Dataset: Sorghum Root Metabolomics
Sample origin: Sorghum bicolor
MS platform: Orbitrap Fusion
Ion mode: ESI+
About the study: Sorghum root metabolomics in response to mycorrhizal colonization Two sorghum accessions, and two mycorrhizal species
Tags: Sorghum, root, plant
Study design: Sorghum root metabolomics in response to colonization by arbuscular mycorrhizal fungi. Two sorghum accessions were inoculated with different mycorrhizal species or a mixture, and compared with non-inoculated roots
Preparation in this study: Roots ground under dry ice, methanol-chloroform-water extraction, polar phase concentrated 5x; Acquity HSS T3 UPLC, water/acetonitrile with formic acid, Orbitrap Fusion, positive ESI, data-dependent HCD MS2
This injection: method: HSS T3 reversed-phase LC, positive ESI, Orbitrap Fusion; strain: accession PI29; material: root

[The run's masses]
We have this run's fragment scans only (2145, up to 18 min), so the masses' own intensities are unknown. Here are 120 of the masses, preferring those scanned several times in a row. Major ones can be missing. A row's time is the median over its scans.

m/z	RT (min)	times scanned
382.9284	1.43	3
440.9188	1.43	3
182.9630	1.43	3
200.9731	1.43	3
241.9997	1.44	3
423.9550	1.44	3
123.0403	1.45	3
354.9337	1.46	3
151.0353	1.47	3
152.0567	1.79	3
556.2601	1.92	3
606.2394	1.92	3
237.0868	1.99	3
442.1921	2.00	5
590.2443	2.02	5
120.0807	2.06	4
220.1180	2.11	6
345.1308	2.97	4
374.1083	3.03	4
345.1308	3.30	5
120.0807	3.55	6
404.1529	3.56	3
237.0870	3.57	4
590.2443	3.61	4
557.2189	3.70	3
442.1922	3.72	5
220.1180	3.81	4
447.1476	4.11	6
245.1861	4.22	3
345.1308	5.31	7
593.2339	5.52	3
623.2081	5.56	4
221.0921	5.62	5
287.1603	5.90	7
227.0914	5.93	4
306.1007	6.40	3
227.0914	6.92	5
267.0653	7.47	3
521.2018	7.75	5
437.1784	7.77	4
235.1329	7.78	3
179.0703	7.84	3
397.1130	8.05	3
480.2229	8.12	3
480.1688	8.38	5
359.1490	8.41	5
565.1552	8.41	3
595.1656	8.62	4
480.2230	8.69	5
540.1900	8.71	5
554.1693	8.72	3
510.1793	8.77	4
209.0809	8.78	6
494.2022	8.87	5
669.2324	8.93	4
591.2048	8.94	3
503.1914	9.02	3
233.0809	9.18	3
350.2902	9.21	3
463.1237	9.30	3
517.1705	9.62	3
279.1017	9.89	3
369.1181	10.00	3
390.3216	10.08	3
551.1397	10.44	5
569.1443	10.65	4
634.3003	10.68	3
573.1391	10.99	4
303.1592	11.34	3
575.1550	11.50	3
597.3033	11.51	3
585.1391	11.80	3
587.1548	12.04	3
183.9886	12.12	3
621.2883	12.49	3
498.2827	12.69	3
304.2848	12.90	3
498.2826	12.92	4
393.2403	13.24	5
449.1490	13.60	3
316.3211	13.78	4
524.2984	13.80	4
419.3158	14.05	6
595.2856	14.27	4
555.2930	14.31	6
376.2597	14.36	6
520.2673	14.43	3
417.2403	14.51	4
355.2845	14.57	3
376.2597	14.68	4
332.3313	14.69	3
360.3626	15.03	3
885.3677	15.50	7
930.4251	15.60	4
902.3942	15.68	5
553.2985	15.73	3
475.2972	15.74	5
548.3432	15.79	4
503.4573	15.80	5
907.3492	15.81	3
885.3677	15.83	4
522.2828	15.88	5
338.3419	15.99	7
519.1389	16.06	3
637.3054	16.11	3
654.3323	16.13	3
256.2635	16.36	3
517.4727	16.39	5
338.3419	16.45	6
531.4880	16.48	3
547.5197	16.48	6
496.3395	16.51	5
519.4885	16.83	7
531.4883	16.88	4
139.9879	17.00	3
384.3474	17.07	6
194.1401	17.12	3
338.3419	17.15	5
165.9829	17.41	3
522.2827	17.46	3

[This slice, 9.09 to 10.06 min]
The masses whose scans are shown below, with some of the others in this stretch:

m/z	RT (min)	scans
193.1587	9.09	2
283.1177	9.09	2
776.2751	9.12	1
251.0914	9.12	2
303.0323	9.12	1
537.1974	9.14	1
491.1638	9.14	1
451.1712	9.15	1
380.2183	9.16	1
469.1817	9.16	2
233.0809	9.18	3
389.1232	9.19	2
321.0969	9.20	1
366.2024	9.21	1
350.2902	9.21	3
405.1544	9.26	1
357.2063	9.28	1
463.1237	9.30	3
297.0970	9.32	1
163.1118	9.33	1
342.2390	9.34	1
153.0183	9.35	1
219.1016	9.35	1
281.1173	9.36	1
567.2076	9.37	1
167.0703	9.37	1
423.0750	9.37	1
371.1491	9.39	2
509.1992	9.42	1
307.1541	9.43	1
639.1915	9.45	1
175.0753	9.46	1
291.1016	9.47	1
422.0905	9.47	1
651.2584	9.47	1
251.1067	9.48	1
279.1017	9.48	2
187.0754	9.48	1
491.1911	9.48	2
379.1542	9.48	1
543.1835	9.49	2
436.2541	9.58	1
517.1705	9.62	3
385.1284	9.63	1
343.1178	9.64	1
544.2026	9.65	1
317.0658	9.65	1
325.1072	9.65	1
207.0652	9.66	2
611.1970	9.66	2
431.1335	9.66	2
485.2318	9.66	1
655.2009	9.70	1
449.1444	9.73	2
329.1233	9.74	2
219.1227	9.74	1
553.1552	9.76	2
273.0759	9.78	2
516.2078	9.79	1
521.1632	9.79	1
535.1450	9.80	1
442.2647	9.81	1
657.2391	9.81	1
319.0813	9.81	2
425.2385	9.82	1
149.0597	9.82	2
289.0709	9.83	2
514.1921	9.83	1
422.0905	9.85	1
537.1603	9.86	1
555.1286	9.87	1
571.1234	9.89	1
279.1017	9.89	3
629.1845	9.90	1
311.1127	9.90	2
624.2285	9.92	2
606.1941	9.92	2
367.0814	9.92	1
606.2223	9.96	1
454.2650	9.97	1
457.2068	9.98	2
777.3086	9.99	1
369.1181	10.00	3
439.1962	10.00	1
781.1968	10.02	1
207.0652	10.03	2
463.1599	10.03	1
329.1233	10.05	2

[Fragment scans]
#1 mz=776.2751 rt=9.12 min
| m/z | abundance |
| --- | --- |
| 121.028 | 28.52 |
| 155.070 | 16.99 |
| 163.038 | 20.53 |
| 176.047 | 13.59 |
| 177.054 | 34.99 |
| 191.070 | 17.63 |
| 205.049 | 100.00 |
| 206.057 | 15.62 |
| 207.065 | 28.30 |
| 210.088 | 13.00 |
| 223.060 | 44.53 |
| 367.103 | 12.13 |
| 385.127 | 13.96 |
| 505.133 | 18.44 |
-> Likely formula C37H42O17 ([M+NH4]+, ion C37H46NO17+). Confidence 0.93.
Fragment ions:
505.133 C24H25O12+
385.127 C21H21O7+
367.103 C20H17NO6+•
223.060 C11H11O5+
210.088 C11H14O4+•
207.065 C11H11O4+
206.057 C11H10O4+•
205.049 C11H9O4+
191.070 C11H11O3+
177.054 C10H9O3+
176.047 C10H8O3+•
163.038 C9H7O3+
155.070 C8H11O3+
121.028 C7H5O2+

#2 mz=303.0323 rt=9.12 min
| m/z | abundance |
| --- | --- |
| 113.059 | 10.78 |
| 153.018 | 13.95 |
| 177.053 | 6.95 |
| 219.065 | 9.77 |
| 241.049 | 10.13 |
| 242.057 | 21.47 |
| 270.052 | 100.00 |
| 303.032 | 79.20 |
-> Tentative formulas, best first: C15H11O5S+ 0.20. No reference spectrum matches.

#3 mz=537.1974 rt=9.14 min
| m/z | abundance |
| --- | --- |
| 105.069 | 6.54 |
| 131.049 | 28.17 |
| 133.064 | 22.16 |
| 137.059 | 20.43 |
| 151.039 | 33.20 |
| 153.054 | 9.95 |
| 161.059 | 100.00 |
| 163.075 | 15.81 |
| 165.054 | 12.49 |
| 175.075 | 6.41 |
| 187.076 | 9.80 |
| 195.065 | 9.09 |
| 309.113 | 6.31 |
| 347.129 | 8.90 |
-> Composition C26H33O12+; not identified further. Confidence 0.94.
Fragment ions:
195.065 C10H11O4+
187.076 C12H11O2+
175.075 C11H11O2+
165.054 C9H9O3+
163.075 C10H11O2+
161.059 C10H9O2+
153.054 C8H9O3+
151.039 C8H7O3+
137.059 C8H9O2+
133.064 C9H9O+
131.049 C9H7O+
105.069 C8H9+

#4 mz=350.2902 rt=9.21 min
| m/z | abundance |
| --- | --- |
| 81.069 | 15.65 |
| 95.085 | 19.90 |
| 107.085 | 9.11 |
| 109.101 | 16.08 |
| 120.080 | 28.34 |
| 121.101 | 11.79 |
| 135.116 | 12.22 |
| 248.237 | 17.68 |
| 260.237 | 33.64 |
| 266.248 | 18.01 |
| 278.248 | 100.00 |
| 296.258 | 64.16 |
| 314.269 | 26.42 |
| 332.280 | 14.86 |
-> Composition C18H40NO5+; not identified further. Confidence 0.92.
Fragment ions:
314.269 C18H36NO3+ (loss of 2 H2O)
296.258 C18H34NO2+ (loss of 3 H2O)
278.248 C18H32NO+
260.237 C18H30N+
248.237 C17H30N+
135.116 C10H15+
121.101 C9H13+
120.080 C8H10N+
109.101 C8H13+
107.085 C8H11+
95.085 C7H11+
81.069 C6H9+

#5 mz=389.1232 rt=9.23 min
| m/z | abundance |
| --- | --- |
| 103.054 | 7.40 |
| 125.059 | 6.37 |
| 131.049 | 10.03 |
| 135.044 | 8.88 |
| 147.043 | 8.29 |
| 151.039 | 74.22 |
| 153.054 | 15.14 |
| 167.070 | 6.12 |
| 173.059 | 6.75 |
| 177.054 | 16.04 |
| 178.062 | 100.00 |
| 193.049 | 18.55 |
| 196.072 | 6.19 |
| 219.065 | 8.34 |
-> Likely formula C20H20O8 ([M+H]+, ion C20H21O8+). Confidence 0.84.
Structure candidates for C20H20O8 [M+H]+, most likely first:
COc1cc(C2Oc3cc(C=CC=O)cc(OC)c3OC2CO)cc(O)c1O (0.16)
none of these (0.84)
Fragment ions:
219.065 C12H11O4+
193.049 C10H9O4+
178.062 C10H10O3+•
177.054 C10H9O3+
173.059 C11H9O2+
167.070 C9H11O3+
153.054 C8H9O3+
151.039 C8H7O3+
147.043 C9H7O2+
135.044 C8H7O2+
131.049 C9H7O+
125.059 C7H9O2+
103.054 C8H7+

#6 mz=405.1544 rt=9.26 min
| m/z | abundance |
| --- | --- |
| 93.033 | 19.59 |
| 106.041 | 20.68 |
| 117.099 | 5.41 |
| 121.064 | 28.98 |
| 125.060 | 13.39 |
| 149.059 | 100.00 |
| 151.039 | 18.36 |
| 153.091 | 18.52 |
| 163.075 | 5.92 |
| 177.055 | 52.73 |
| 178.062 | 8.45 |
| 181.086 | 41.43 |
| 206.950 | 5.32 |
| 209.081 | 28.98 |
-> Likely formula C21H24O8 ([M+H]+, ion C21H25O8+). Confidence 0.95.
Structure candidates for C21H24O8 [M+H]+, most likely first:
Mallotophenone, COc1c(C)c(O)c(C(C)=O)c(O)c1Cc1c(O)c(C(C)=O)c(O)c(C)c1OC (0.35)
none of these (0.65)
Fragment ions:
209.081 C11H13O4+
181.086 C10H13O3+
177.055 C10H9O3+
163.075 C10H11O2+
153.091 C9H13O2+
151.039 C8H7O3+
149.059 C9H9O2+
125.060 C7H9O2+
121.064 C8H9O+
106.041 C7H6O+•
93.033 C6H5O+

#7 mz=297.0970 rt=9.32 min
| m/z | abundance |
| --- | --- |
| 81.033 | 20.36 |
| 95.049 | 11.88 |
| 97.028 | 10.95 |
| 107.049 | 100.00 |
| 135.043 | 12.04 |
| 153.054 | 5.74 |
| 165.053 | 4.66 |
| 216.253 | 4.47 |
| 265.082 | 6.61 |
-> Composition C14H17O7+; not identified further. Confidence 1.00.
Fragment ions:
153.054 C8H9O3+
135.043 C8H7O2+
107.049 C7H7O+
97.028 C5H5O2+
95.049 C6H7O+
81.033 C5H5O+

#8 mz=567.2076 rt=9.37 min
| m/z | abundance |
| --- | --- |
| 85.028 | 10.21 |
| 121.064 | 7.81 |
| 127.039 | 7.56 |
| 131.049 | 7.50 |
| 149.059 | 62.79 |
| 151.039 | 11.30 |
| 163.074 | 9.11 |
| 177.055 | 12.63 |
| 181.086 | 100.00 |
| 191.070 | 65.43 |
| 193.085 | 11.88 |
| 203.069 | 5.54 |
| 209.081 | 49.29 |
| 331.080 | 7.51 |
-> Composition C27H35O13+; not identified further. Confidence 0.99.
Fragment ions:
331.080 C17H15O7+
209.081 C11H13O4+
203.069 C12H11O3+
193.085 C11H13O3+
191.070 C11H11O3+
181.086 C10H13O3+
177.055 C10H9O3+
163.074 C10H11O2+
151.039 C8H7O3+
149.059 C9H9O2+
131.049 C9H7O+
127.039 C6H7O3+
121.064 C8H9O+
85.028 C4H5O2+

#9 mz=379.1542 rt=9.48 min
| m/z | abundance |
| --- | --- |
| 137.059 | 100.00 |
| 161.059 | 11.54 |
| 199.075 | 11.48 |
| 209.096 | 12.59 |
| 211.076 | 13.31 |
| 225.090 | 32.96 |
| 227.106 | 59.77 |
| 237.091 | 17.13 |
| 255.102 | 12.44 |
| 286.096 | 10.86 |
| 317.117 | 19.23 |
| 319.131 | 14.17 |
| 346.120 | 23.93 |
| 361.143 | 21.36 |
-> Composition C23H23O5+; not identified further. Confidence 0.99.
Fragment ions:
346.120 C22H18O4+•
319.131 C21H19O3+ (loss of C2H4O2)
237.091 C16H13O2+
227.106 C15H15O2+
225.090 C15H13O2+
211.076 C14H11O2+
209.096 C15H13O+
199.075 C13H11O2+
161.059 C10H9O2+
137.059 C8H9O2+

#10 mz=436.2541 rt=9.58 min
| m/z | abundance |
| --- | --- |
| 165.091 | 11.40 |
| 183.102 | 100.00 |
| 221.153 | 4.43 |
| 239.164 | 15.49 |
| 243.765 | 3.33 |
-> Likely formula C20H34O9 ([M+NH4]+, ion C20H38NO9+). Confidence 1.00.
Fragment ions:
239.164 C14H23O3+
221.153 C14H21O2+
183.102 C10H15O3+
165.091 C10H13O2+

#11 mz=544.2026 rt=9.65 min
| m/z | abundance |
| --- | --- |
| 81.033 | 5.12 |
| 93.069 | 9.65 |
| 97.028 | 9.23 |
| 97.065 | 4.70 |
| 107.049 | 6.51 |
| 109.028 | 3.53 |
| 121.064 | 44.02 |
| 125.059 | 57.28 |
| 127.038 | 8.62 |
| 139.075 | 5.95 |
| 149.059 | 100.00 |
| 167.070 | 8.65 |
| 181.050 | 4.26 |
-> Likely formula C24H30O13 ([M+NH4]+, ion C24H34NO13+). Confidence 0.99.
Fragment ions:
167.070 C9H11O3+
149.059 C9H9O2+
139.075 C8H11O2+
127.038 C6H7O3+
125.059 C7H9O2+
121.064 C8H9O+
107.049 C7H7O+
97.065 C6H9O+
97.028 C5H5O2+
93.069 C7H9+
81.033 C5H5O+

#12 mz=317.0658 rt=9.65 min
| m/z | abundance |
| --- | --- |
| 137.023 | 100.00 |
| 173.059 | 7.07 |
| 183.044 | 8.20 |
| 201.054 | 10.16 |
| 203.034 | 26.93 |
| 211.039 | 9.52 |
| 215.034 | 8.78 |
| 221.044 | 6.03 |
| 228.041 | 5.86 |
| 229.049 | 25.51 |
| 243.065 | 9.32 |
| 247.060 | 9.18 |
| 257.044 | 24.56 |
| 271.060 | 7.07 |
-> Composition C16H13O7+; not identified further. Confidence 1.00.
Fragment ions:
271.060 C15H11O5+ (loss of CH2O2)
257.044 C14H9O5+ (loss of C2H4O2)
247.060 C13H11O5+ (loss of C3H2O2)
243.065 C14H11O4+ (loss of C2H2O3)
229.049 C13H9O4+ (loss of C3H4O3)
221.044 C11H9O5+ (loss of C5H4O2)
215.034 C12H7O4+
211.039 C13H7O3+
203.034 C11H7O4+
201.054 C12H9O3+
183.044 C12H7O2+
173.059 C11H9O2+
137.023 C7H5O3+

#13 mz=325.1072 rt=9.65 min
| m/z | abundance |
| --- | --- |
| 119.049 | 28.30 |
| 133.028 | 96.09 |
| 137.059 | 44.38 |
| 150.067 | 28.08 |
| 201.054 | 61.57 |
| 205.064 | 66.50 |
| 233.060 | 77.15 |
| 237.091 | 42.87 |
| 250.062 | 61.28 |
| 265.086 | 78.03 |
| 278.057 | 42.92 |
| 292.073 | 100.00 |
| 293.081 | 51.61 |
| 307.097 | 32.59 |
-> Composition C19H17O5+; not identified further. Confidence 1.00.
Fragment ions:
293.081 C18H13O4+ (loss of CH4O)
292.073 C18H12O4+•
278.057 C17H10O4+•
265.086 C17H13O3+ (loss of C2H4O2)
250.062 C16H10O3+•
237.091 C16H13O2+ (loss of C3H4O3)
233.060 C16H9O2+ (loss of C3H8O3)
205.064 C15H9O+
201.054 C12H9O3+
150.067 C9H10O2+•
137.059 C8H9O2+
133.028 C8H5O2+
119.049 C8H7O+

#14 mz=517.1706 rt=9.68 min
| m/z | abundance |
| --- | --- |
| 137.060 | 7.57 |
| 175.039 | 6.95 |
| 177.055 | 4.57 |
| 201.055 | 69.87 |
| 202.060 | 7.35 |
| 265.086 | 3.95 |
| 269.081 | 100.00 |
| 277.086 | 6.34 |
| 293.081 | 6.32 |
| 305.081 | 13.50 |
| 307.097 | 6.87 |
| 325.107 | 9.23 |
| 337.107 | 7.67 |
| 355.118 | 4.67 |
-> Composition C26H29O11+; not identified further. Confidence 0.96.
Fragment ions:
305.081 C19H13O4+
269.081 C16H13O4+
201.055 C12H9O3+
177.055 C10H9O3+
175.039 C10H7O3+
137.060 C8H9O2+

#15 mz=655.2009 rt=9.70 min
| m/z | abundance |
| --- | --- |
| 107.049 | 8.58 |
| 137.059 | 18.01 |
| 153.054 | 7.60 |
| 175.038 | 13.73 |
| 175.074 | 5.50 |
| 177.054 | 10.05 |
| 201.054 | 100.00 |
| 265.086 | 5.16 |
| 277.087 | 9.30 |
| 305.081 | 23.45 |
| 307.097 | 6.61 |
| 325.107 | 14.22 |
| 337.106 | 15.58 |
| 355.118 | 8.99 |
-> By mass alone: 153.054 C8H9O3+, 137.059 C8H9O2+, 107.049 C7H7O+. Formula: undetermined. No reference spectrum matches.

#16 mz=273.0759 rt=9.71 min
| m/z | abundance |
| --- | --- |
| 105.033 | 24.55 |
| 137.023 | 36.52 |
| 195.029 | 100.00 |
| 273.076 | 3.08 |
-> Likely formula C15H12O5 ([M+H]+, ion C15H13O5+). Confidence 1.00. Likely class: Benzene and substituted derivatives.
Structure candidates for C15H12O5 [M+H]+, most likely first:
2-(4-benzoyl-3-hydroxyphenoxy)acetic acid, O=C(O)COc1ccc(C(=O)c2ccccc2)c(O)c1 (in silico) (0.18)
1-(2-benzoyl-3,5-dihydroxyphenyl)-2-hydroxyethanone, O=C(CO)c1cc(O)cc(O)c1C(=O)c1ccccc1 (0.11)
none of these (0.71)
Fragment ions:
273.076 C15H13O5+ precursor
195.029 C9H7O5+ (loss of C6H6)
137.023 C7H5O3+
105.033 C7H5O+

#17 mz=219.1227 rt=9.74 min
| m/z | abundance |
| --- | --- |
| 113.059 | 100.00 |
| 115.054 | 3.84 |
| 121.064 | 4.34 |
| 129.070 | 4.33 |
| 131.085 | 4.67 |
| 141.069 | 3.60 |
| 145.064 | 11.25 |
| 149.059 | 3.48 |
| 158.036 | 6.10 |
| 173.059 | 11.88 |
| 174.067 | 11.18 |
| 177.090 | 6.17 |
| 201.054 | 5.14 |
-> Likely formula C10H18O5 ([M+H]+, ion C10H19O5+). Confidence 0.97.
Structure candidates for C10H18O5 [M+H]+, most likely first:
2-[2-(2-hydroxyethoxy)ethoxy]ethyl 2-methylprop-2-enoate, C=C(C)C(=O)OCCOCCOCCO (0.09)
O=C(OCCOCCOCCO)C1CC1 (in silico) (0.05)
none of these (0.86)
Fragment ions:
129.070 C10H9+
121.064 C8H9O+
113.059 C6H9O2+

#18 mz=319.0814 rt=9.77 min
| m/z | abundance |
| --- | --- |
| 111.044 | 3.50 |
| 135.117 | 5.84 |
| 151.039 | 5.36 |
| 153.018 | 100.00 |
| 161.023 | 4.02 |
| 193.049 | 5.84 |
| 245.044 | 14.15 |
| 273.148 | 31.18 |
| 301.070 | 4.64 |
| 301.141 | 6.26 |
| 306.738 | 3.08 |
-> Likely formula C16H14O7 ([M+H]+, ion C16H15O7+). Confidence 0.93.
Structure candidates for C16H14O7 [M+H]+, most likely first:
COC1(O)C=CC(=C2CC(=O)c3c(O)cc(O)cc3O2)C=C1O (0.21)
COC1(c2ccc(O)c(O)c2)CC(=O)c2c(O)cc(O)cc2O1 (in silico) (0.04)
none of these (0.75)
Fragment ions:
301.070 C16H13O6+ (loss of H2O)
245.044 C13H9O5+ (loss of C3H6O2)
193.049 C10H9O4+
161.023 C9H5O3+
153.018 C7H5O4+
151.039 C8H7O3+

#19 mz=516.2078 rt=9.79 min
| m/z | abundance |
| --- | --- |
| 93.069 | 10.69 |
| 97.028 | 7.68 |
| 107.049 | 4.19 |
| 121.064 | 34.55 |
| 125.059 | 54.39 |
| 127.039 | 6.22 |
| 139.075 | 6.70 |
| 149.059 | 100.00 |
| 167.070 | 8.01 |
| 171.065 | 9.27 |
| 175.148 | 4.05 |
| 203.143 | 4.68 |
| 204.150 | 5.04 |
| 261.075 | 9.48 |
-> Likely formula C23H30O12 ([M+NH4]+, ion C23H34NO12+). Confidence 0.99.
Fragment ions:
261.075 C14H13O5+
203.143 C14H19O+
175.148 C13H19+
171.065 C8H11O4+
167.070 C9H11O3+
149.059 C9H9O2+
139.075 C8H11O2+
127.039 C6H7O3+
125.059 C7H9O2+
121.064 C8H9O+
107.049 C7H7O+
97.028 C5H5O2+
93.069 C7H9+

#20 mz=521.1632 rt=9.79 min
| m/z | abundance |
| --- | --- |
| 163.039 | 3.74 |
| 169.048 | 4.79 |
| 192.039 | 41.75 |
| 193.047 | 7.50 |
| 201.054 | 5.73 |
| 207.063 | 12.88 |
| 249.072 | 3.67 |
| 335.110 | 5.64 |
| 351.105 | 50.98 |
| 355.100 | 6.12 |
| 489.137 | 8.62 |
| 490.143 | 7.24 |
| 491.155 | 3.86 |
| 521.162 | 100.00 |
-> Comes out with scan 19, and the two masses fit one molecule, C23H30O12, as [M+NH4]+ there and [M+Na]+ here. So this ion is probably C23H30NaO12+.
Fragment ions:
521.162 C23H30NaO12+ precursor
490.143 C22H27NaO11+•
355.100 C16H19O9+
351.105 C15H20NaO8+
335.110 C15H20NaO7+
249.072 C11H14NaO5+
207.063 C9H12NaO4+
201.054 C12H9O3+
193.047 C8H10NaO4+
192.039 C8H9NaO4+•
163.039 C9H7O3+

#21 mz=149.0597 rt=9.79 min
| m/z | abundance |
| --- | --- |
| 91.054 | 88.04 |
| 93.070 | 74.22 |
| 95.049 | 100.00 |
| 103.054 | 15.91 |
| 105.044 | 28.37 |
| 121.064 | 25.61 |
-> Composition C9H9O2+; not identified further. Confidence 1.00.
Fragment ions:
121.064 C8H9O+ (loss of CO)
103.054 C8H7+ (loss of CH2O2)
95.049 C6H7O+ (loss of C3H2O)
93.070 C7H9+ (loss of C2O2)
91.054 C7H7+ (loss of C2H2O2)

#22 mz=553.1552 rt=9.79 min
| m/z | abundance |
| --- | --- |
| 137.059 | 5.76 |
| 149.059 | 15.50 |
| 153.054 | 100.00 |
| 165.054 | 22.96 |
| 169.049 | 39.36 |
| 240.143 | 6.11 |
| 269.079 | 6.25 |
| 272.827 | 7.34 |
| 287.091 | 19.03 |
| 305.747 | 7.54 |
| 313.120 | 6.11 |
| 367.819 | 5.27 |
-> Likely formula C25H28O14 ([M+H]+, ion C25H29O14+). Confidence 0.90. Likely class: Flavonoids.
Fragment ions:
287.091 C16H15O5+
269.079 C16H13O4+
169.049 C8H9O4+
165.054 C9H9O3+
153.054 C8H9O3+
149.059 C9H9O2+
137.059 C8H9O2+

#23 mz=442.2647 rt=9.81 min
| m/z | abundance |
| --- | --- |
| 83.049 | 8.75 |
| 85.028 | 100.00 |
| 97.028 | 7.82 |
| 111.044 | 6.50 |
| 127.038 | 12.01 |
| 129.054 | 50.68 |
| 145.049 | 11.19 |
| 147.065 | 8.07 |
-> Likely formula C19H36O10 ([M+NH4]+, ion C19H40NO10+). Confidence 0.99. Likely class: Fatty Acyls.
Fragment ions:
147.065 C6H11O4+
145.049 C6H9O4+
129.054 C6H9O3+
127.038 C6H7O3+
111.044 C6H7O2+
97.028 C5H5O2+
85.028 C4H5O2+
83.049 C5H7O+

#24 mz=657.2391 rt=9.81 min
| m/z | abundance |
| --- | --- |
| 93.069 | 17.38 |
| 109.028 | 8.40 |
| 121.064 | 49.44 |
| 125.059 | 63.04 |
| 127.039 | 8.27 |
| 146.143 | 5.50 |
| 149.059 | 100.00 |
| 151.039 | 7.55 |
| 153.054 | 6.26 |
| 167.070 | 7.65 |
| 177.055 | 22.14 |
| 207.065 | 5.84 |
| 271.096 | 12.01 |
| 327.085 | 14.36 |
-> Composition C30H41O16+; not identified further. Confidence 0.95. Likely class: Prenol lipids.
Fragment ions:
327.085 C18H15O6+
271.096 C16H15O4+
207.065 C11H11O4+
177.055 C10H9O3+
167.070 C9H11O3+
153.054 C8H9O3+
151.039 C8H7O3+
149.059 C9H9O2+
127.039 C6H7O3+
125.059 C7H9O2+
121.064 C8H9O+
109.028 C6H5O2+
93.069 C7H9+

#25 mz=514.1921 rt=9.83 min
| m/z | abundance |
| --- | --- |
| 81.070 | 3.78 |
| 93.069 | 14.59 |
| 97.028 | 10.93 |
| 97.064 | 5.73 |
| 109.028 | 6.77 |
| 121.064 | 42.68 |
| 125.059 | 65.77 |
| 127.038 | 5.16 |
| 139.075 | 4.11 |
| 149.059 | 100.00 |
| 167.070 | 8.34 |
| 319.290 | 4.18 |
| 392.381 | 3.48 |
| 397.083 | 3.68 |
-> Likely formula C23H28O12 ([M+NH4]+, ion C23H32NO12+). Confidence 0.96.
Structure candidates for C23H28O12 [M+NH4]+, most likely first:
10-O-Vanilloylaucubin, COc1cc(C(=O)OCC2=CC(O)C3C=COC(OC4OC(CO)C(O)C(O)C4O)C23)ccc1O (0.05)
COc1cc(C(=O)OCC2OC(OC3OC=CC4(O)CC5OC5(C)C34)C(O)C(O)C2O)ccc1O (0.05)
none of these (0.90)
Fragment ions:
167.070 C9H11O3+
149.059 C9H9O2+
139.075 C8H11O2+
127.038 C6H7O3+
125.059 C7H9O2+
121.064 C8H9O+
109.028 C6H5O2+
97.064 C6H9O+
97.028 C5H5O2+
93.069 C7H9+

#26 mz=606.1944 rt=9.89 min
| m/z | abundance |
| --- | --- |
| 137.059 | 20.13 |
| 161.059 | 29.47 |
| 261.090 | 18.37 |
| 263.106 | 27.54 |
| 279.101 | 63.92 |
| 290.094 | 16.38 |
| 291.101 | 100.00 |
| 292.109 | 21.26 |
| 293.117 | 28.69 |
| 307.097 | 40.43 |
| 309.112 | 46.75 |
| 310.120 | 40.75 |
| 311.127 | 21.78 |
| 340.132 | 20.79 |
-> By mass alone: 137.059 C8H9O2+. Formula: undetermined. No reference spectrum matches.

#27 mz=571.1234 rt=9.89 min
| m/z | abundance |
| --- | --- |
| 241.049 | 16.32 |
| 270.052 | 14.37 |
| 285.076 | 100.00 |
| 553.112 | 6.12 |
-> Likely formula C31H22O11 ([M+H]+, ion C31H23O11+). Confidence 0.71.
Fragment ions:
553.112 C31H21O10+ (loss of H2O)
285.076 C16H13O5+
241.049 C14H9O4+

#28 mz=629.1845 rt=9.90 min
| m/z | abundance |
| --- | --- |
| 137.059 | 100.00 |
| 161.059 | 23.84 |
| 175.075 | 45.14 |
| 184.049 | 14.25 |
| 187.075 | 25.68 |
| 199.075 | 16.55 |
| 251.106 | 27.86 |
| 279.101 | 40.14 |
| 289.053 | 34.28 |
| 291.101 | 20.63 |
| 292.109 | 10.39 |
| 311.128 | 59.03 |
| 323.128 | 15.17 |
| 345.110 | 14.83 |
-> Likely formula C29H34O14 ([M+Na]+, ion C29H34NaO14+). Confidence 0.89. Likely class: 2-arylbenzofuran flavonoids.
Structure candidates for C29H34O14 [M+Na]+, most likely first:
COc1cc(C2Oc3c(OC)cc(C=CCOC4OC(COC(=O)CC(=O)O)C(O)C(O)C4O)cc3C2CO)ccc1O (in silico) (0.14)
none of these (0.86)
Fragment ions:
345.110 C22H17O4+
311.128 C19H19O4+
292.109 C19H16O3+•
291.101 C19H15O3+
289.053 C9H14NaO9+
279.101 C18H15O3+
251.106 C17H15O2+
199.075 C13H11O2+
187.075 C12H11O2+
184.049 C10H9NaO2+•
175.075 C11H11O2+
161.059 C10H9O2+
137.059 C8H9O2+

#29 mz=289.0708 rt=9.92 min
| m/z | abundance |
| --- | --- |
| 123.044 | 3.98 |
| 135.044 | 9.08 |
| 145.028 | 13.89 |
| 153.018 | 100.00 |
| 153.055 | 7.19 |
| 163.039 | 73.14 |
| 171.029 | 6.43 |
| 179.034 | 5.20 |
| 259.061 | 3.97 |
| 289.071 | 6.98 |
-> Likely Eriodictyol, O=C1CC(c2ccc(O)c(O)c2)Oc2cc(O)cc(O)c21 or a close isomer (C15H12O6, [M+H]+). Confidence 0.89. Likely class: Linear 1,3-diarylpropanoids.
Structure candidates for C15H12O6 [M+H]+, most likely first:
Eriodictyol, O=C1CC(c2ccc(O)c(O)c2)Oc2cc(O)cc(O)c21 (0.29)
2',3,4,4',6'-pentahydroxychalcone, O=C(C=Cc1ccc(O)c(O)c1)c1c(O)cc(O)cc1O (0.22)
none of these (0.49)
Fragment ions:
289.071 C15H13O6+ precursor
179.034 C9H7O4+
171.029 C7H7O5+
163.039 C9H7O3+
153.055 C8H9O3+
153.018 C7H5O4+
145.028 C9H5O2+
135.044 C8H7O2+

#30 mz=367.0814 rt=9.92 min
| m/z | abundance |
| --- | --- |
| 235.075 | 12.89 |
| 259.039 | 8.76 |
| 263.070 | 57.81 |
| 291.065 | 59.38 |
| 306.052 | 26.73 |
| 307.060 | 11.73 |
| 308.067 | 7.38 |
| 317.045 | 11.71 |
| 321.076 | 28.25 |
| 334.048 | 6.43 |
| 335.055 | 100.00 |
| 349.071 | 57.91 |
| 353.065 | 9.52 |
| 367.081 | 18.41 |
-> Likely formula C20H14O7 ([M+H]+, ion C20H15O7+).

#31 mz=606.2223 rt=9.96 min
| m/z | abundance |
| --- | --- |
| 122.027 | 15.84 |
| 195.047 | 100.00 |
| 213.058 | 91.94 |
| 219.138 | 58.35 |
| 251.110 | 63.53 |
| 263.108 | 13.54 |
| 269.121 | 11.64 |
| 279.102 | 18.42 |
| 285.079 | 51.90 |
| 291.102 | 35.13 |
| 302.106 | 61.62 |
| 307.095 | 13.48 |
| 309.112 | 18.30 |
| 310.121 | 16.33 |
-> Formula: undetermined. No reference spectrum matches.

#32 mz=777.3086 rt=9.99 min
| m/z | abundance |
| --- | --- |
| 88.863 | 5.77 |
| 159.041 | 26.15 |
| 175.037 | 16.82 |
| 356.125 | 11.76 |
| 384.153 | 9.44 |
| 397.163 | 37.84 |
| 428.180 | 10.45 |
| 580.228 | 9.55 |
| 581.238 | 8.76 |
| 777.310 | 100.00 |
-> Likely formula C40H50O14 ([M+Na]+, ion C40H50NaO14+). Confidence 0.81. Likely class: Dibenzylbutane lignans.
Structure candidates for C40H50O14 [M+Na]+, most likely first:
COc1cc(C(O)C(CO)Oc2ccc(CC(CO)C(CO)Cc3ccc(OC(CO)C(O)c4ccc(O)c(OC)c4)c(OC)c3)cc2OC)ccc1O (0.45)
COc1cc(C(O)C(CO)Oc2c(OC)cc(C(C)C(C)c3cc(OC)c(OC(CO)C(O)c4ccc(O)c(OC)c4)c(OC)c3)cc2OC)ccc1O (in silico) (0.03)
none of these (0.52)
Fragment ions:
777.310 C40H50NaO14+ precursor
581.238 C32H37O10+
580.228 C32H36O10+•
428.180 C22H29NaO7+•
397.163 C23H25O6+
384.153 C20H25NaO6+•
356.125 C20H20O6+•
175.037 C8H8NaO3+
159.041 C8H8NaO2+

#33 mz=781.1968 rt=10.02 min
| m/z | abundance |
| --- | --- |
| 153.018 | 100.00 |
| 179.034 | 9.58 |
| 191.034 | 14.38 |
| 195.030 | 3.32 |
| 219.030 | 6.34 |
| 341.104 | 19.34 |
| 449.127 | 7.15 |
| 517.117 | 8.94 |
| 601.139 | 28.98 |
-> Best ion formula, uncertain: C38H37O18+. Confidence 0.69.
Fragment ions:
601.139 C25H29O17+
517.117 C21H25O15+
449.127 C18H25O13+
191.034 C10H7O4+
179.034 C9H7O4+
153.018 C7H5O4+

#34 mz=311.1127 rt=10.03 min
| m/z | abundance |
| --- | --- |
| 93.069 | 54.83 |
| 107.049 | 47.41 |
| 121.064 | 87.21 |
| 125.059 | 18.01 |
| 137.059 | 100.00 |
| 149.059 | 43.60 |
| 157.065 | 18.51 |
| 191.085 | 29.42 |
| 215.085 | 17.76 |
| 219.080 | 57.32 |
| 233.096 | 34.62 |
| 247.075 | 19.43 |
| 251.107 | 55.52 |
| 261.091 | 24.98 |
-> Best ion formula, uncertain: C15H19O7+. Confidence 0.78.
Fragment ions:
157.065 C11H9O+
149.059 C9H9O2+
137.059 C8H9O2+
125.059 C7H9O2+
121.064 C8H9O+
107.049 C7H7O+
93.069 C7H9+

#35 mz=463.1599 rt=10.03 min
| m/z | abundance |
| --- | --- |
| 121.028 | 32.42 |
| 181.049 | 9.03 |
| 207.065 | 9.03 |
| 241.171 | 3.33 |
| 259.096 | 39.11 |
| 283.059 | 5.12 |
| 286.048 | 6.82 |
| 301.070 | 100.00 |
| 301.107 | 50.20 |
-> Best ion formula, uncertain: C23H27O10+. Confidence 0.78.
Structure candidates for C23H26O10 [M+H]+, most likely first:
Cyrtopterin, Cc1c(O)c2c(c(C)c1OC1OC(CO)C(O)C(O)C1O)OC(c1ccc(O)cc1)CC2=O (0.11)
Andrographidin A, COc1cc(OC2OC(CO)C(O)C(O)C2O)c2c(c1OC)OC(c1ccccc1)CC2=O (0.03)
none of these (0.86)
Fragment ions:
301.070 C16H13O6+
283.059 C16H11O5+
259.096 C15H15O4+
207.065 C11H11O4+
181.049 C9H9O4+
121.028 C7H5O2+

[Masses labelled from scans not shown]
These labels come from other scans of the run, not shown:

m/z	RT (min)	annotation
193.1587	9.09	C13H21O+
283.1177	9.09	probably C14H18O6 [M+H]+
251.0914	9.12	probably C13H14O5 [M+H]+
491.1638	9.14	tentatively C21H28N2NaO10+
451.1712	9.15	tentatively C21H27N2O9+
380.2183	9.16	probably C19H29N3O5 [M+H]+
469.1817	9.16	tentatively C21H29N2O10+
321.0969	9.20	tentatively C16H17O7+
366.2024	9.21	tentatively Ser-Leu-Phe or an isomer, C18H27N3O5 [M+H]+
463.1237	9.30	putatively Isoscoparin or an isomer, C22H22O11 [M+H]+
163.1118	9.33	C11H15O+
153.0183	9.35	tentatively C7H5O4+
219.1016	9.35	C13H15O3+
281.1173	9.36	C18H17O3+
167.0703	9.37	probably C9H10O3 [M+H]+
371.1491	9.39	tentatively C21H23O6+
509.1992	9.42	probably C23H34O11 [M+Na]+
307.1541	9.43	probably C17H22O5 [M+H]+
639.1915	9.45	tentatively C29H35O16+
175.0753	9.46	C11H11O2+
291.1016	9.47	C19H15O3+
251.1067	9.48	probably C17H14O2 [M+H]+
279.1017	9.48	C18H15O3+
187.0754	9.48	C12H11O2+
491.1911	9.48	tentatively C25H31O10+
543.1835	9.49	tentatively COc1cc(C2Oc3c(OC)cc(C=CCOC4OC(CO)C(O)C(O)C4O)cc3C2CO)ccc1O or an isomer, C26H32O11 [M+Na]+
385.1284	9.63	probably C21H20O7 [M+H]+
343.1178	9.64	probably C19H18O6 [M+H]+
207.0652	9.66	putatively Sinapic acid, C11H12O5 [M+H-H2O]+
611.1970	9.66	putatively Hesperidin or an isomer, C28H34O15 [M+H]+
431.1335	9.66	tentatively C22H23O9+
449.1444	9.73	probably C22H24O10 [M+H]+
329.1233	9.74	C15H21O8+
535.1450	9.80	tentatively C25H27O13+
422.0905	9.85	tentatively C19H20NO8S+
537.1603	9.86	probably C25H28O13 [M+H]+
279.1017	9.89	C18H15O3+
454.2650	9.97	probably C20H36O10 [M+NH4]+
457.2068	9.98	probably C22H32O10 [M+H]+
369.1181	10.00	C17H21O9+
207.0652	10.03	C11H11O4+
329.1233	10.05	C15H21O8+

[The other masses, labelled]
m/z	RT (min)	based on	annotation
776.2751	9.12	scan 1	probably C37H42O17 [M+NH4]+
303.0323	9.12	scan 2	unlabelled
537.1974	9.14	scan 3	C26H33O12+
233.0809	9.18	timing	probably [M+H-H2O]+ of the molecule that gives 251.0914 (C13H14O5)
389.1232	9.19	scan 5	probably C20H20O8 [M+H]+
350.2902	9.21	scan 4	C18H40NO5+
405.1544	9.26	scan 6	probably C21H24O8 [M+H]+
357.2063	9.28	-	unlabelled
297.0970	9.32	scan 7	C14H17O7+
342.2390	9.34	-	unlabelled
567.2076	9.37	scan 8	C27H35O13+
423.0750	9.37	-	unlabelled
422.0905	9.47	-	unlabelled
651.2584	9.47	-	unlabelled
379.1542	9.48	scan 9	C23H23O5+
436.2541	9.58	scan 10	probably C20H34O9 [M+NH4]+
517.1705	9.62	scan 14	C26H29O11+
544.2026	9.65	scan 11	probably C24H30O13 [M+NH4]+
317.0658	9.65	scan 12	C16H13O7+
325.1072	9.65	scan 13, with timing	probably [M+H-H2O]+ of the molecule that gives 343.1178 (C19H18O6)
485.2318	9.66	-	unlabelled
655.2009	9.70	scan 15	unlabelled
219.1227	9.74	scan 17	probably C10H18O5 [M+H]+
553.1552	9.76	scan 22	probably C25H28O14 [M+H]+
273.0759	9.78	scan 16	probably C15H12O5 [M+H]+
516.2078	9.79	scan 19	probably C23H30O12 [M+NH4]+
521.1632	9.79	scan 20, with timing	probably [M+Na]+ of the molecule that gives 516.2078 (C23H30O12)
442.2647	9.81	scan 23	probably C19H36O10 [M+NH4]+
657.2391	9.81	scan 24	C30H41O16+
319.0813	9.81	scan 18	probably C16H14O7 [M+H]+
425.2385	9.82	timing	probably [M+H]+ of the molecule that gives 442.2647 (C19H36O10)
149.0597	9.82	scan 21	C9H9O2+
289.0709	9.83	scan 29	likely Eriodictyol or an isomer, C15H12O6 [M+H]+
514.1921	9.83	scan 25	probably C23H28O12 [M+NH4]+
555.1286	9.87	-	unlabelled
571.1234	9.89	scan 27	probably C31H22O11 [M+H]+
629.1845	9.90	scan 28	probably C29H34O14 [M+Na]+
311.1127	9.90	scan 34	tentatively C15H19O7+
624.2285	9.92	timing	probably [M+NH4]+ of the molecule that gives 629.1845 (C29H34O14)
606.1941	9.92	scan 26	unlabelled
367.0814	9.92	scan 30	probably C20H14O7 [M+H]+
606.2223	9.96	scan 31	unlabelled
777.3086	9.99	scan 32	probably C40H50O14 [M+Na]+
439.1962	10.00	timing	probably [M+H-H2O]+ of the molecule that gives 457.2068 (C22H32O10)
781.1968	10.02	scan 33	tentatively C38H37O18+
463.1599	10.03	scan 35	tentatively C23H27O10+

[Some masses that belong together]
- At 9.12 min, 2 masses probably come from one molecule, C13H14O5: 251.0914 [M+H]+ and 233.0809 [M+H-H2O]+.
- At 9.64 min, 2 masses probably come from one molecule, C19H18O6: 343.1178 [M+H]+ and 325.1072 [M+H-H2O]+.
- At 9.79 min, 2 masses probably come from one molecule, C23H30O12: 516.2078 [M+NH4]+ and 521.1632 [M+Na]+.
- At 9.81 min, 2 masses probably come from one molecule, C19H36O10: 442.2647 [M+NH4]+ and 425.2385 [M+H]+.
- At 9.90 min, 2 masses probably come from one molecule, C29H34O14: 629.1845 [M+Na]+ and 624.2285 [M+NH4]+.
- At 9.98 min, 2 masses probably come from one molecule, C22H32O10: 457.2068 [M+H]+ and 439.1962 [M+H-H2O]+.